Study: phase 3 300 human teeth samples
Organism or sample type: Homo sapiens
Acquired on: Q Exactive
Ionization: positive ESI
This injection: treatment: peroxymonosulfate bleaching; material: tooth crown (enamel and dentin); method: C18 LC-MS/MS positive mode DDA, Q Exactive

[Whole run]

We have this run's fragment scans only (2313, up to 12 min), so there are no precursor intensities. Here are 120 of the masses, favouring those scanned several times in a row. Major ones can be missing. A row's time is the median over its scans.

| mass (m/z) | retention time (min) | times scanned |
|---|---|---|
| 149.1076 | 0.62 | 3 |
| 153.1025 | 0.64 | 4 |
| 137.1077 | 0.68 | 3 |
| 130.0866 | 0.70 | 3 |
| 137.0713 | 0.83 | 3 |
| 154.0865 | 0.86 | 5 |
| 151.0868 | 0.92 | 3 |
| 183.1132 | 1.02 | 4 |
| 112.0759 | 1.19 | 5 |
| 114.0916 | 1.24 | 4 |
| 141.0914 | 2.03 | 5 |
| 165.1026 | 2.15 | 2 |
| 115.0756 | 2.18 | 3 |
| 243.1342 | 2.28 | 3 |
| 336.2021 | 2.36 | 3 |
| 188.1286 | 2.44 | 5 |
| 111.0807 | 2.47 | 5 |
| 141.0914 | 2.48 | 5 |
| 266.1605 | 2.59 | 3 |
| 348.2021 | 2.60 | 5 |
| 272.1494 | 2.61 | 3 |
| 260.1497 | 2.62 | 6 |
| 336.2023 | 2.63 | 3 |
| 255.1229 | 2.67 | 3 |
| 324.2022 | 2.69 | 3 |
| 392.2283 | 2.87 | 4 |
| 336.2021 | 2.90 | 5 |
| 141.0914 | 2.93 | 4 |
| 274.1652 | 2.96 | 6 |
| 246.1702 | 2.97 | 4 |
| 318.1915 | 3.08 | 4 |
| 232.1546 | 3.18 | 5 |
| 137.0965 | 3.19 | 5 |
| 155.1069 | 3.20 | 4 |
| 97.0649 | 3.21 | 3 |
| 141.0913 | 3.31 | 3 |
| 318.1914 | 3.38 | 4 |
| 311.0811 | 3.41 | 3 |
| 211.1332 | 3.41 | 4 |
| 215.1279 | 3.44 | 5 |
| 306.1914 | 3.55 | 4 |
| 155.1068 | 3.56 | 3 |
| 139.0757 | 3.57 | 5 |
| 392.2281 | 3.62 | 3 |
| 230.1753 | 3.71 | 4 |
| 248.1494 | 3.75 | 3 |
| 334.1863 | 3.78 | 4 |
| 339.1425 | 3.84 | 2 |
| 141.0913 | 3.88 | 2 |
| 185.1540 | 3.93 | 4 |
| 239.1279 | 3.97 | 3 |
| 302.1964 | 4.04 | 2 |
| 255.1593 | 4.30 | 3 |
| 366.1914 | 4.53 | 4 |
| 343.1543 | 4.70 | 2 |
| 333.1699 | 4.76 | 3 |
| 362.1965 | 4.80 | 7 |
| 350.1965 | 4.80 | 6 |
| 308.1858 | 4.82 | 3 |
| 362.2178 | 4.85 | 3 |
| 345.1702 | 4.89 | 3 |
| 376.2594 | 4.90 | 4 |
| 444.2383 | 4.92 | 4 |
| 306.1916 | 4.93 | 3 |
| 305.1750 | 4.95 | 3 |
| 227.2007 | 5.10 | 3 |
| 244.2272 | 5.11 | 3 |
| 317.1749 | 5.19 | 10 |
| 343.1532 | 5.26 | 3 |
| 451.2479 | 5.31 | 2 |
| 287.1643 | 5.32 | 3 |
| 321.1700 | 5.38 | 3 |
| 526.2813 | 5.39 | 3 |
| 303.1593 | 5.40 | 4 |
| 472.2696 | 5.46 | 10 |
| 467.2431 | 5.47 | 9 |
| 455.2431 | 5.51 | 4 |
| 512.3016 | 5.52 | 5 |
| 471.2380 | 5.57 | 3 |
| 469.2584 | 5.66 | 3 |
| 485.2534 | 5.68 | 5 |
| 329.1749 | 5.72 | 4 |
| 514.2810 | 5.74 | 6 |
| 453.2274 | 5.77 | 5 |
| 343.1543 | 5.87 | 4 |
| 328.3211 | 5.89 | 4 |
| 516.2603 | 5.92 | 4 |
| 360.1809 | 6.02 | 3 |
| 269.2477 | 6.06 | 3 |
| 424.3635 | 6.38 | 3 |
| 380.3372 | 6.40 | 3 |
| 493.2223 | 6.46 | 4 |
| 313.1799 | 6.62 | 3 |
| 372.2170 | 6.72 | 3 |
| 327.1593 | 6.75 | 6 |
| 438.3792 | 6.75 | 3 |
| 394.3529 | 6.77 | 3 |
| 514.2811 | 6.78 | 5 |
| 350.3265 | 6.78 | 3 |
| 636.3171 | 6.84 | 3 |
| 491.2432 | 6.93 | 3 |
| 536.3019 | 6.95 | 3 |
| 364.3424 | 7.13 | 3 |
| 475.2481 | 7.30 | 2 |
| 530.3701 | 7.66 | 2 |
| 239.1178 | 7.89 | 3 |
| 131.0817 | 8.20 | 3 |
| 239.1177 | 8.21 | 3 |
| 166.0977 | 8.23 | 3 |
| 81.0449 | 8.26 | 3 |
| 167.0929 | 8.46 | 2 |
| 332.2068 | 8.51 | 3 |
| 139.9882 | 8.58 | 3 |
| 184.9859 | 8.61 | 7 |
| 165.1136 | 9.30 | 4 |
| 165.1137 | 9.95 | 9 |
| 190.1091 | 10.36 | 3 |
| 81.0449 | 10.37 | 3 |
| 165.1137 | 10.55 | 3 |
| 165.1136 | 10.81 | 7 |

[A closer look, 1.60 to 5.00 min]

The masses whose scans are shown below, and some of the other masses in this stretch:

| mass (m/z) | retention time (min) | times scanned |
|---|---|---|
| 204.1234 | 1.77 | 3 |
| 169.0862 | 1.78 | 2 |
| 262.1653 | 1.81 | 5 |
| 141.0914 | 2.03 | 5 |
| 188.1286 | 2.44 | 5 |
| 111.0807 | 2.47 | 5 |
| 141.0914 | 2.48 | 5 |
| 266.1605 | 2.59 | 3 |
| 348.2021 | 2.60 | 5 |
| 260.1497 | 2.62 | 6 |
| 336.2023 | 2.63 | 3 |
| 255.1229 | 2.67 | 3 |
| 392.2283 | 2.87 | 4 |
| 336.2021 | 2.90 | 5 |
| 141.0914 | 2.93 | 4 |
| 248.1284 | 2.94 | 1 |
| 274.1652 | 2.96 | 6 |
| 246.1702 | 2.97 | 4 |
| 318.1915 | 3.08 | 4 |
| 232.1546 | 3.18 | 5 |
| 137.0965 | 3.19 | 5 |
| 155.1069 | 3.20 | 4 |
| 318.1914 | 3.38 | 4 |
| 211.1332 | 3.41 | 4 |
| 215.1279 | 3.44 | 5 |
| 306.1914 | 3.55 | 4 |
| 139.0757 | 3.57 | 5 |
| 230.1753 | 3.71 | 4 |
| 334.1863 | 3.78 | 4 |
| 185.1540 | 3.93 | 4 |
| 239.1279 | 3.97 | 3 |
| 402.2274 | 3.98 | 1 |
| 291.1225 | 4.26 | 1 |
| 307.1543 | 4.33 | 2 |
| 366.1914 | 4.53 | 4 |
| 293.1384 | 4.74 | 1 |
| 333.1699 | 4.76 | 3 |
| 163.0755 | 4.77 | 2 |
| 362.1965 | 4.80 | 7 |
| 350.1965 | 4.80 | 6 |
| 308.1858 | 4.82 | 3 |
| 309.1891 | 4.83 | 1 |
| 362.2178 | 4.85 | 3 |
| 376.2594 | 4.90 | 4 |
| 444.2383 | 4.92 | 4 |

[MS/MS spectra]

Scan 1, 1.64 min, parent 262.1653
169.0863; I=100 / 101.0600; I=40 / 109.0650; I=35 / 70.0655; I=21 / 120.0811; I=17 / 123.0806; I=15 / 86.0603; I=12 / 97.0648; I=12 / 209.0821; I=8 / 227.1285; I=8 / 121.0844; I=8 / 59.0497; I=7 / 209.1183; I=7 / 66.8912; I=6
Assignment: Ion formula probably C12H24NO5+. (p = 0.68).
Assigned peaks:
227.1285: C12H19O4+ (loss of H2O + NH3)
209.1183: C12H17O3+ (loss of 2 H2O + NH3)
169.0863: C9H13O3+
109.0650: C7H9O+
101.0600: C5H9O2+ (loss of C7H15NO3)
97.0648: C6H9O+ (loss of C6H15NO4)
59.0497: C3H7O+

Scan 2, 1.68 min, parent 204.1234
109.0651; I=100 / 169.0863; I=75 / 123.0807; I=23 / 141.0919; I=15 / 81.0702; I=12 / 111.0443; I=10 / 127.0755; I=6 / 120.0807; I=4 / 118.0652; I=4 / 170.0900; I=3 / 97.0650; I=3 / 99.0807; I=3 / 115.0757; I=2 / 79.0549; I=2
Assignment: Ion formula C9H18NO4+; adduct and structure open. (p = 1.00). Likely class: Lactones.
Assigned peaks:
169.0863: C9H13O3+ (loss of H2O + NH3)
141.0919: C8H13O2+ (loss of CH5NO2)
127.0755: C7H11O2+ (loss of C2H7NO2)
111.0443: C6H7O2+
109.0651: C7H9O+
81.0702: C6H9+ (loss of C3H9NO4)

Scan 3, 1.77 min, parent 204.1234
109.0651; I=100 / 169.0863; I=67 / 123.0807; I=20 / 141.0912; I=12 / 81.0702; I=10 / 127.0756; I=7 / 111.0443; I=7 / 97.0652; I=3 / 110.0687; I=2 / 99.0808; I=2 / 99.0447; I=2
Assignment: Ion formula C9H18NO4+; adduct and structure open. (p = 1.00). Likely class: Lactones.
Assigned peaks:
169.0863: C9H13O3+ (loss of H2O + NH3)
141.0912: C8H13O2+ (loss of CH5NO2)
127.0756: C7H11O2+ (loss of C2H7NO2)
111.0443: C6H7O2+
109.0651: C7H9O+
81.0702: C6H9+ (loss of C3H9NO4)

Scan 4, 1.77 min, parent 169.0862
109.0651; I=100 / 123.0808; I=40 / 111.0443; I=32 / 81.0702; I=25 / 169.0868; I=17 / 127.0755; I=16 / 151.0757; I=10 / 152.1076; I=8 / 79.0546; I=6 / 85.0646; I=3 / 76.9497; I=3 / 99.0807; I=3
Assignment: Ion formula C9H13O3+; adduct and structure open. (p = 1.00).
Assigned peaks:
169.0868: C9H13O3+ precursor
151.0757: C9H11O2+ (loss of H2O)
127.0755: C7H11O2+ (loss of C2H2O)
111.0443: C6H7O2+ (loss of C3H6O)
109.0651: C7H9O+ (loss of C2H4O2)
81.0702: C6H9+ (loss of C3H4O3)
79.0546: C6H7+ (loss of C3H6O3)

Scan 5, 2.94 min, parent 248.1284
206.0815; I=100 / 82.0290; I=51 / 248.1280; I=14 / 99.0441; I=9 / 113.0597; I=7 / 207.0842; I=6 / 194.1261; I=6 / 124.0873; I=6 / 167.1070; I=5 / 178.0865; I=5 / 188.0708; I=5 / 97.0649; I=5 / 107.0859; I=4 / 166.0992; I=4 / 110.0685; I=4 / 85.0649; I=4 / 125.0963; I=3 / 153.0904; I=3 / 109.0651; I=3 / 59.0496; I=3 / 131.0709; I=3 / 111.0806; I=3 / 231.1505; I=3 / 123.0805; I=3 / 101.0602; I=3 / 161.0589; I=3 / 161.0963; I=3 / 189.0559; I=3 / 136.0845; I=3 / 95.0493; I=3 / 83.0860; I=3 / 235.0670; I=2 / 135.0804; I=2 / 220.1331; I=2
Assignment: Likely formula C14H17NO3 ([M+H]+, ion C14H18NO3+). (p = 0.86).
Assigned peaks:
248.1280: C14H18NO3+ precursor
206.0815: C11H12NO3+ (loss of C3H6)
188.0708: C11H10NO2+ (loss of C3H8O)
178.0865: C10H12NO2+ (loss of C4H6O)
167.1070: C10H15O2+ (loss of C4H3NO)
113.0597: C6H9O2+ (loss of C8H9NO)
107.0859: C8H11+ (loss of C6H7NO3)
99.0441: C5H7O2+ (loss of C9H11NO)
97.0649: C6H9O+ (loss of C8H9NO2)
85.0649: C5H9O+ (loss of C9H9NO2)
82.0290: C4H4NO+ (loss of C10H14O2)

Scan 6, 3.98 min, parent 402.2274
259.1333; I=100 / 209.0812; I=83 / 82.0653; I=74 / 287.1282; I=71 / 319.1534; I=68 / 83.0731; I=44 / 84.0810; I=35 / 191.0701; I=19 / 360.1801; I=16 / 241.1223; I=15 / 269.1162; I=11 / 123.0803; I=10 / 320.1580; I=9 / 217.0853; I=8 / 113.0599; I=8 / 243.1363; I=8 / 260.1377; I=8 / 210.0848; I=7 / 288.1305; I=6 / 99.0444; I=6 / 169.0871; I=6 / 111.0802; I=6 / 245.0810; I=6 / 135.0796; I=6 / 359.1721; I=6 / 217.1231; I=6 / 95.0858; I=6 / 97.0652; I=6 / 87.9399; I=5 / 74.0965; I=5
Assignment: Ion formula probably C23H32NO5+. (p = 0.80).
Assigned peaks:
360.1801: C20H26NO5+ (loss of C3H6)
287.1282: C17H19O4+ (loss of C6H13NO)
259.1333: C16H19O3+ (loss of C7H13NO2)
245.0810: C14H13O4+ (loss of C9H19NO)
241.1223: C16H17O2+ (loss of C7H15NO3)
217.1231: C14H17O2+ (loss of C9H15NO3)
209.0812: C11H13O4+ (loss of C12H19NO)
191.0701: C11H11O3+
169.0871: C9H13O3+
113.0599: C6H9O2+
111.0802: C7H11O+
99.0444: C5H7O2+
97.0652: C6H9O+
95.0858: C7H11+
84.0810: C5H10N+
82.0653: C5H8N+
74.0965: C4H12N+

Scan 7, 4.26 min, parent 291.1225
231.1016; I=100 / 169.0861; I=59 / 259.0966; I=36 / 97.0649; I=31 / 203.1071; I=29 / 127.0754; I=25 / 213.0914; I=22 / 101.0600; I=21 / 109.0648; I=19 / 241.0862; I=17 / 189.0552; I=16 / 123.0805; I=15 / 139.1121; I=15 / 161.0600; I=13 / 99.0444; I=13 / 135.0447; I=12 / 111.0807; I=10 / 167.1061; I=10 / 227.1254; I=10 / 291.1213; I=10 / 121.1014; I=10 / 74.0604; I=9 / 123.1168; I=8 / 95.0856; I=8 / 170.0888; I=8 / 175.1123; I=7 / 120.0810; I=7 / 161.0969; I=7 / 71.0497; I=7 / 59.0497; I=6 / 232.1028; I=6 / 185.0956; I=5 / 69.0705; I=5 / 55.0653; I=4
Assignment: Likely formula C16H18O5 ([M+H]+, ion C16H19O5+). (p = 0.86).
Assigned peaks:
291.1213: C16H19O5+ precursor
259.0966: C15H15O4+ (loss of CH4O)
241.0862: C15H13O3+
231.1016: C14H15O3+ (loss of C2H4O2)
213.0914: C14H13O2+ (loss of C2H6O3)
203.1071: C13H15O2+ (loss of C3H4O3)
189.0552: C11H9O3+ (loss of C5H10O2)
185.0956: C13H13O+ (loss of C3H6O4)
175.1123: C12H15O+ (loss of C4H4O4)
169.0861: C9H13O3+ (loss of C7H6O2)
167.1061: C10H15O2+ (loss of C6H4O3)
161.0969: C11H13O+ (loss of C5H6O4)
161.0600: C10H9O2+ (loss of C6H10O3)
139.1121: C9H15O+ (loss of C7H4O4)
135.0447: C8H7O2+ (loss of C8H12O3)
127.0754: C7H11O2+ (loss of C9H8O3)
123.1168: C9H15+ (loss of C7H4O5)
121.1014: C9H13+ (loss of C7H6O5)
111.0807: C7H11O+ (loss of C9H8O4)
109.0648: C7H9O+ (loss of C9H10O4)
101.0600: C5H9O2+ (loss of C11H10O3)
99.0444: C5H7O2+ (loss of C11H12O3)
97.0649: C6H9O+ (loss of C10H10O4)
95.0856: C7H11+ (loss of C9H8O5)
71.0497: C4H7O+
69.0705: C5H9+
59.0497: C3H7O+

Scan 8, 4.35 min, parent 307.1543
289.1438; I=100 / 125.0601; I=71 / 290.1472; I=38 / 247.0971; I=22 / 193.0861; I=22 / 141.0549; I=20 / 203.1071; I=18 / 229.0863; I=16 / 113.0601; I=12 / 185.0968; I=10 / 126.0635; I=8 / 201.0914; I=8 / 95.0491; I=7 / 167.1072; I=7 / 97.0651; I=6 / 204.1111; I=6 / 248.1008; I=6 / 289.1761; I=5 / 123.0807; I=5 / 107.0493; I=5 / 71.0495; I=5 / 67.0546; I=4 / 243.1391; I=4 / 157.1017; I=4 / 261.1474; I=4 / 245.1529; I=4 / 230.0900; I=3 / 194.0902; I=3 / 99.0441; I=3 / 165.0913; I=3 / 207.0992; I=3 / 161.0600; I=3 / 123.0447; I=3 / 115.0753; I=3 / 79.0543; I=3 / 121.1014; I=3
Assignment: Likely formula C17H22O5 ([M+H]+, ion C17H23O5+). (p = 0.90).
Assigned peaks:
289.1438: C17H21O4+ (loss of H2O)
247.0971: C14H15O4+ (loss of C3H8O)
243.1391: C16H19O2+ (loss of CH2O2 + H2O)
229.0863: C14H13O3+
203.1071: C13H15O2+ (loss of C4H8O3)
201.0914: C13H13O2+ (loss of C4H10O3)
193.0861: C11H13O3+ (loss of C6H10O2)
185.0968: C13H13O+ (loss of C4H10O4)
167.1072: C10H15O2+ (loss of C7H8O3)
157.1017: C12H13+ (loss of C5H10O5)
141.0549: C7H9O3+ (loss of C10H14O2)
125.0601: C7H9O2+ (loss of C10H14O3)
113.0601: C6H9O2+ (loss of C11H14O3)
107.0493: C7H7O+
97.0651: C6H9O+
95.0491: C6H7O+
71.0495: C4H7O+
67.0546: C5H7+

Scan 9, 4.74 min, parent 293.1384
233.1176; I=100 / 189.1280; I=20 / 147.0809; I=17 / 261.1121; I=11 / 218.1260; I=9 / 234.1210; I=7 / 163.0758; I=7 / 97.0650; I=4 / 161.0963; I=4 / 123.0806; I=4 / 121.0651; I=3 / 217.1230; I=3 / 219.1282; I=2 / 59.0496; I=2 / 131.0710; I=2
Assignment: Likely formula C16H20O5 ([M+H]+, ion C16H21O5+). (p = 0.85).
Assigned peaks:
261.1121: C15H17O4+ (loss of CH4O)
233.1176: C14H17O3+ (loss of C2H4O2)
189.1280: C13H17O+ (loss of C3H4O4)
163.0758: C10H11O2+ (loss of C6H10O3)
147.0809: C10H11O+ (loss of C6H10O4)

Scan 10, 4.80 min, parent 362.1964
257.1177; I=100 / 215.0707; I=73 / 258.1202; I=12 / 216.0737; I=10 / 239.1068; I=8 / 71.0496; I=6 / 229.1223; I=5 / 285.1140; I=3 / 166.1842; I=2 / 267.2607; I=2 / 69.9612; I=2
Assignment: Likely formula C20H24O5 ([M+NH4]+, ion C20H28NO5+). (p = 0.85).
Assigned peaks:
257.1177: C16H17O3+ (loss of C4H11NO2)
229.1223: C15H17O2+ (loss of C5H11NO3)
215.0707: C13H11O3+ (loss of C7H17NO2)
71.0496: C4H7O+
Structure candidates for C20H24O5 [M+NH4]+, most likely first:
CC(C)=CCC(OC(=O)C(C)C)c1coc(-c2cc(O)ccc2O)c1, p=0.10
none of these, p=0.90

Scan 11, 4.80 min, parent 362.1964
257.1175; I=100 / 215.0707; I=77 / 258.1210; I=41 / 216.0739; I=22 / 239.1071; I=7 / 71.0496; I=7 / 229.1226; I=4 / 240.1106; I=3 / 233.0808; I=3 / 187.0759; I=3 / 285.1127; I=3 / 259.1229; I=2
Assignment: Likely formula C20H24O5 ([M+NH4]+, ion C20H28NO5+). (p = 0.85).
Assigned peaks:
257.1175: C16H17O3+ (loss of C4H11NO2)
215.0707: C13H11O3+ (loss of C7H17NO2)
71.0496: C4H7O+
Structure candidates for C20H24O5 [M+NH4]+, most likely first:
CC(C)=CCC(OC(=O)C(C)C)c1coc(-c2cc(O)ccc2O)c1, p=0.10
none of these, p=0.90

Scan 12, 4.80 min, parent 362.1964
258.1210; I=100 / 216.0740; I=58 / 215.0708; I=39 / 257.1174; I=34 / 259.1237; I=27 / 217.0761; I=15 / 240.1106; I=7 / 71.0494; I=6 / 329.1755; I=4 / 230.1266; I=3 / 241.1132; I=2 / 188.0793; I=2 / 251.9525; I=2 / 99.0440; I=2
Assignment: Ion formula C20H28NO5+; adduct and structure open. A better scan would help confirm this. Much of the strong signal is not assigned to this ion.

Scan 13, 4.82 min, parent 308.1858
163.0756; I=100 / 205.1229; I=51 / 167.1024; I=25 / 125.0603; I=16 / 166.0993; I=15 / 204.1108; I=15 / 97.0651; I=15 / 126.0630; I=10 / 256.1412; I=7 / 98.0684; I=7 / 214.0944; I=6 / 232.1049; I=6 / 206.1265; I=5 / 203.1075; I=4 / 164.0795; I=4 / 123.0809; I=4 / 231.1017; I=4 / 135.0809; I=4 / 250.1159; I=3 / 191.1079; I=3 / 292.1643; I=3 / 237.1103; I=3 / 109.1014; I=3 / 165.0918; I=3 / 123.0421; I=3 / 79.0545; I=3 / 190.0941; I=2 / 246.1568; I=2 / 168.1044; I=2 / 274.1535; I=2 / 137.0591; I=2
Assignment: Likely formula C17H22O4 ([M+NH4]+, ion C17H26NO4+). (p = 0.73).
Assigned peaks:
205.1229: C13H17O2+ (loss of C4H9NO2)
203.1075: C13H15O2+ (loss of C4H11NO2)
166.0993: C10H14O2+•
163.0756: C10H11O2+ (loss of C7H15NO2)
125.0603: C7H9O2+ (loss of C10H17NO2)
97.0651: C6H9O+

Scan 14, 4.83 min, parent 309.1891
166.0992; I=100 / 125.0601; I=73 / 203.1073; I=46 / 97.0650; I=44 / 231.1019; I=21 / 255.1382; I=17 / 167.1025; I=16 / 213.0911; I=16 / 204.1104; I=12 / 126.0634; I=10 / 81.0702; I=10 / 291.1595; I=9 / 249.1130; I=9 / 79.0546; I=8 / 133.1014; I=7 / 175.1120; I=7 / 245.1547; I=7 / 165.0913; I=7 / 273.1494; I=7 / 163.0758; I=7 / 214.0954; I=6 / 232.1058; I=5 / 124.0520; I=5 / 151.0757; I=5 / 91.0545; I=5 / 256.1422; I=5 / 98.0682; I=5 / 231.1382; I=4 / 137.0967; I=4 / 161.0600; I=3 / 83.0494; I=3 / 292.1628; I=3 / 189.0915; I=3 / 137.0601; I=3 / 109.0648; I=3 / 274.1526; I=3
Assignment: Ion formula probably C17H26NO4+. What was isolated is the M+1 isotope of that ion. (p = 0.78)

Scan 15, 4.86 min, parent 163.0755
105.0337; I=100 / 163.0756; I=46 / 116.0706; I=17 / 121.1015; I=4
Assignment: Likely formula C10H10O2 ([M+H]+, ion C10H11O2+). (p = 0.90).
Assigned peaks:
163.0756: C10H11O2+ precursor
105.0337: C7H5O+ (loss of C3H6O)
Structure candidates for C10H10O2 [M+H]+, most likely first:
Allyl benzoate, C=CCOC(=O)c1ccccc1, p=0.13
Benzoylacetone, CC(=O)CC(=O)c1ccccc1, p=0.10
1-(7-methoxycyclohepta-1,3,4,6-tetraen-1-yl)ethanone, COC1=CC=C=CC=C1C(C)=O, p=0.04
none of these, p=0.73

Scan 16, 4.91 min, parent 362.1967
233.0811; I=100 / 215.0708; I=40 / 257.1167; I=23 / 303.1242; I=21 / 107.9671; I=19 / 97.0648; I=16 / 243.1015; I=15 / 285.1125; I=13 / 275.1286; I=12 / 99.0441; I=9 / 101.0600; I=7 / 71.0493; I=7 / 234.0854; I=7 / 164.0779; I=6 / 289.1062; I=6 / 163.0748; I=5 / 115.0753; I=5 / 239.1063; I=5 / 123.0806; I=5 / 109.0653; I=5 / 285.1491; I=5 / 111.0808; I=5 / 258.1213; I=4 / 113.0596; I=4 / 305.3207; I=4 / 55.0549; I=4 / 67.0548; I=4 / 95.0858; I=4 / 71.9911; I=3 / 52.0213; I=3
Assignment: Likely formula C20H24O5 ([M+NH4]+, ion C20H28NO5+). (p = 0.70).
Assigned peaks:
303.1242: C17H19O5+ (loss of C3H9N)
285.1491: C18H21O3+ (loss of C2H7NO2)
285.1125: C17H17O4+
275.1286: C16H19O4+ (loss of C4H9NO)
243.1015: C15H15O3+ (loss of C5H13NO2)
233.0811: C13H13O4+ (loss of C7H15NO)
215.0708: C13H11O3+ (loss of C7H17NO2)
163.0748: C10H11O2+ (loss of C10H17NO3)
115.0753: C6H11O2+
113.0596: C6H9O2+
111.0808: C7H11O+
109.0653: C7H9O+
101.0600: C5H9O2+
99.0441: C5H7O2+
97.0648: C6H9O+
71.0493: C4H7O+

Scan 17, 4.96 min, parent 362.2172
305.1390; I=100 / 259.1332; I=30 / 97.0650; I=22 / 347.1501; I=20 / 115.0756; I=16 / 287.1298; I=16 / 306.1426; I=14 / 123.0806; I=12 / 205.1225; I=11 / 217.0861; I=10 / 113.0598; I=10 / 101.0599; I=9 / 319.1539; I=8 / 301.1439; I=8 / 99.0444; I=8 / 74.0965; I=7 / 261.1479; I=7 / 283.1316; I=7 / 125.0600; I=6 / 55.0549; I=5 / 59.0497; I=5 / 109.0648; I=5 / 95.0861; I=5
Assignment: Ion formula probably C17H32NO7+. A better scan would help confirm this. Much of the strong signal is not assigned to this ion.

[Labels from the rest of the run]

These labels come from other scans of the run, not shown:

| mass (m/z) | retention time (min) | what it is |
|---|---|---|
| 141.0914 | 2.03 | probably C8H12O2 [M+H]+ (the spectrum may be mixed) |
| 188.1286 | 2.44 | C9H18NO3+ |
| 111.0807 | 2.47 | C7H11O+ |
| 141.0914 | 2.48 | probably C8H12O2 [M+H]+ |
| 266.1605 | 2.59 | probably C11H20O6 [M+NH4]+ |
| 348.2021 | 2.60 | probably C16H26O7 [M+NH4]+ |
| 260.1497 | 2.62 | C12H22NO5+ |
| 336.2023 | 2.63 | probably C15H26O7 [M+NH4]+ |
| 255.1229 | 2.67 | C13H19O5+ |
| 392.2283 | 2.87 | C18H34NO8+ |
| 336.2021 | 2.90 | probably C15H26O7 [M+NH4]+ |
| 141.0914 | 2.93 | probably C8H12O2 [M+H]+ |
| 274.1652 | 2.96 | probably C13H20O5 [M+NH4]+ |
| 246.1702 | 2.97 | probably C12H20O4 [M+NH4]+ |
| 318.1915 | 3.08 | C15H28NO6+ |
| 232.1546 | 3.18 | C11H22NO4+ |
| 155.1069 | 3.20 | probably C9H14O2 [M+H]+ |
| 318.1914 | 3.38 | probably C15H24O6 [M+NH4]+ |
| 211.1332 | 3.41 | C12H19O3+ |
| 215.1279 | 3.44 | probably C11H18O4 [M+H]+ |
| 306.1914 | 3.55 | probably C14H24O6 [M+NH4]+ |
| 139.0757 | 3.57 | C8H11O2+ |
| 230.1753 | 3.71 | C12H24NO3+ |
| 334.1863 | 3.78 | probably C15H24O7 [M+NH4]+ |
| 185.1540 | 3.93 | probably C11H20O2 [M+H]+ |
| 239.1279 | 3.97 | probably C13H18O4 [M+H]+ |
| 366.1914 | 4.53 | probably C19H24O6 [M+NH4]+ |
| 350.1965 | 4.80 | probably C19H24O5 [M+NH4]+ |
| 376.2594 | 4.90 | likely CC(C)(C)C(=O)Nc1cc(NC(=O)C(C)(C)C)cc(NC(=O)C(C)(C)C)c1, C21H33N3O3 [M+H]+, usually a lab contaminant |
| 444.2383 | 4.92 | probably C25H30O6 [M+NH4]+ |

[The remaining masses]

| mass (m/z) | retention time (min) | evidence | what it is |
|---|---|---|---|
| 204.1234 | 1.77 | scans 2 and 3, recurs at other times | C9H18NO4+ (perhaps background, or a peak's tail) |
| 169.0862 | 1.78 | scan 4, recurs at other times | C9H13O3+ (perhaps background, or a peak's tail) |
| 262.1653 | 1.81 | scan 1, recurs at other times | tentatively C12H24NO5+ (perhaps background, or a peak's tail) |
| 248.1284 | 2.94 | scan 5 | probably C14H17NO3 [M+H]+ |
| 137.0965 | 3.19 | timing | probably [M+H-H2O]+ of the molecule that gives 155.1069 (C9H14O2) |
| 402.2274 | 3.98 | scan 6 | tentatively C23H32NO5+ |
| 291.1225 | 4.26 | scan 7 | probably C16H18O5 [M+H]+ |
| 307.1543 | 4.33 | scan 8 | probably C17H22O5 [M+H]+ |
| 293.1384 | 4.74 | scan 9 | probably C16H20O5 [M+H]+ |
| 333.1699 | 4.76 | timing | probably [M+H]+ of the molecule that gives 350.1965 (C19H24O5) |
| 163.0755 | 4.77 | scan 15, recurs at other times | probably C10H10O2 [M+H]+ (perhaps background, or a peak's tail) |
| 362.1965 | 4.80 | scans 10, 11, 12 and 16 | probably C20H24O5 [M+NH4]+ |
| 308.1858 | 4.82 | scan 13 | probably C17H22O4 [M+NH4]+ |
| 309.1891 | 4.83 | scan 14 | perhaps an isotope peak of C17H26NO4+ |
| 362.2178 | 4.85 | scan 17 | tentatively C17H32NO7+ (the spectrum may be mixed) |

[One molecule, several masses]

- At 3.20 min, 2 masses probably come from one molecule, C9H14O2: 155.1069 [M+H]+ and 137.0965 [M+H-H2O]+.
- At 4.80 min, 2 masses probably come from one molecule, C19H24O5: 350.1965 [M+NH4]+ and 333.1699 [M+H]+.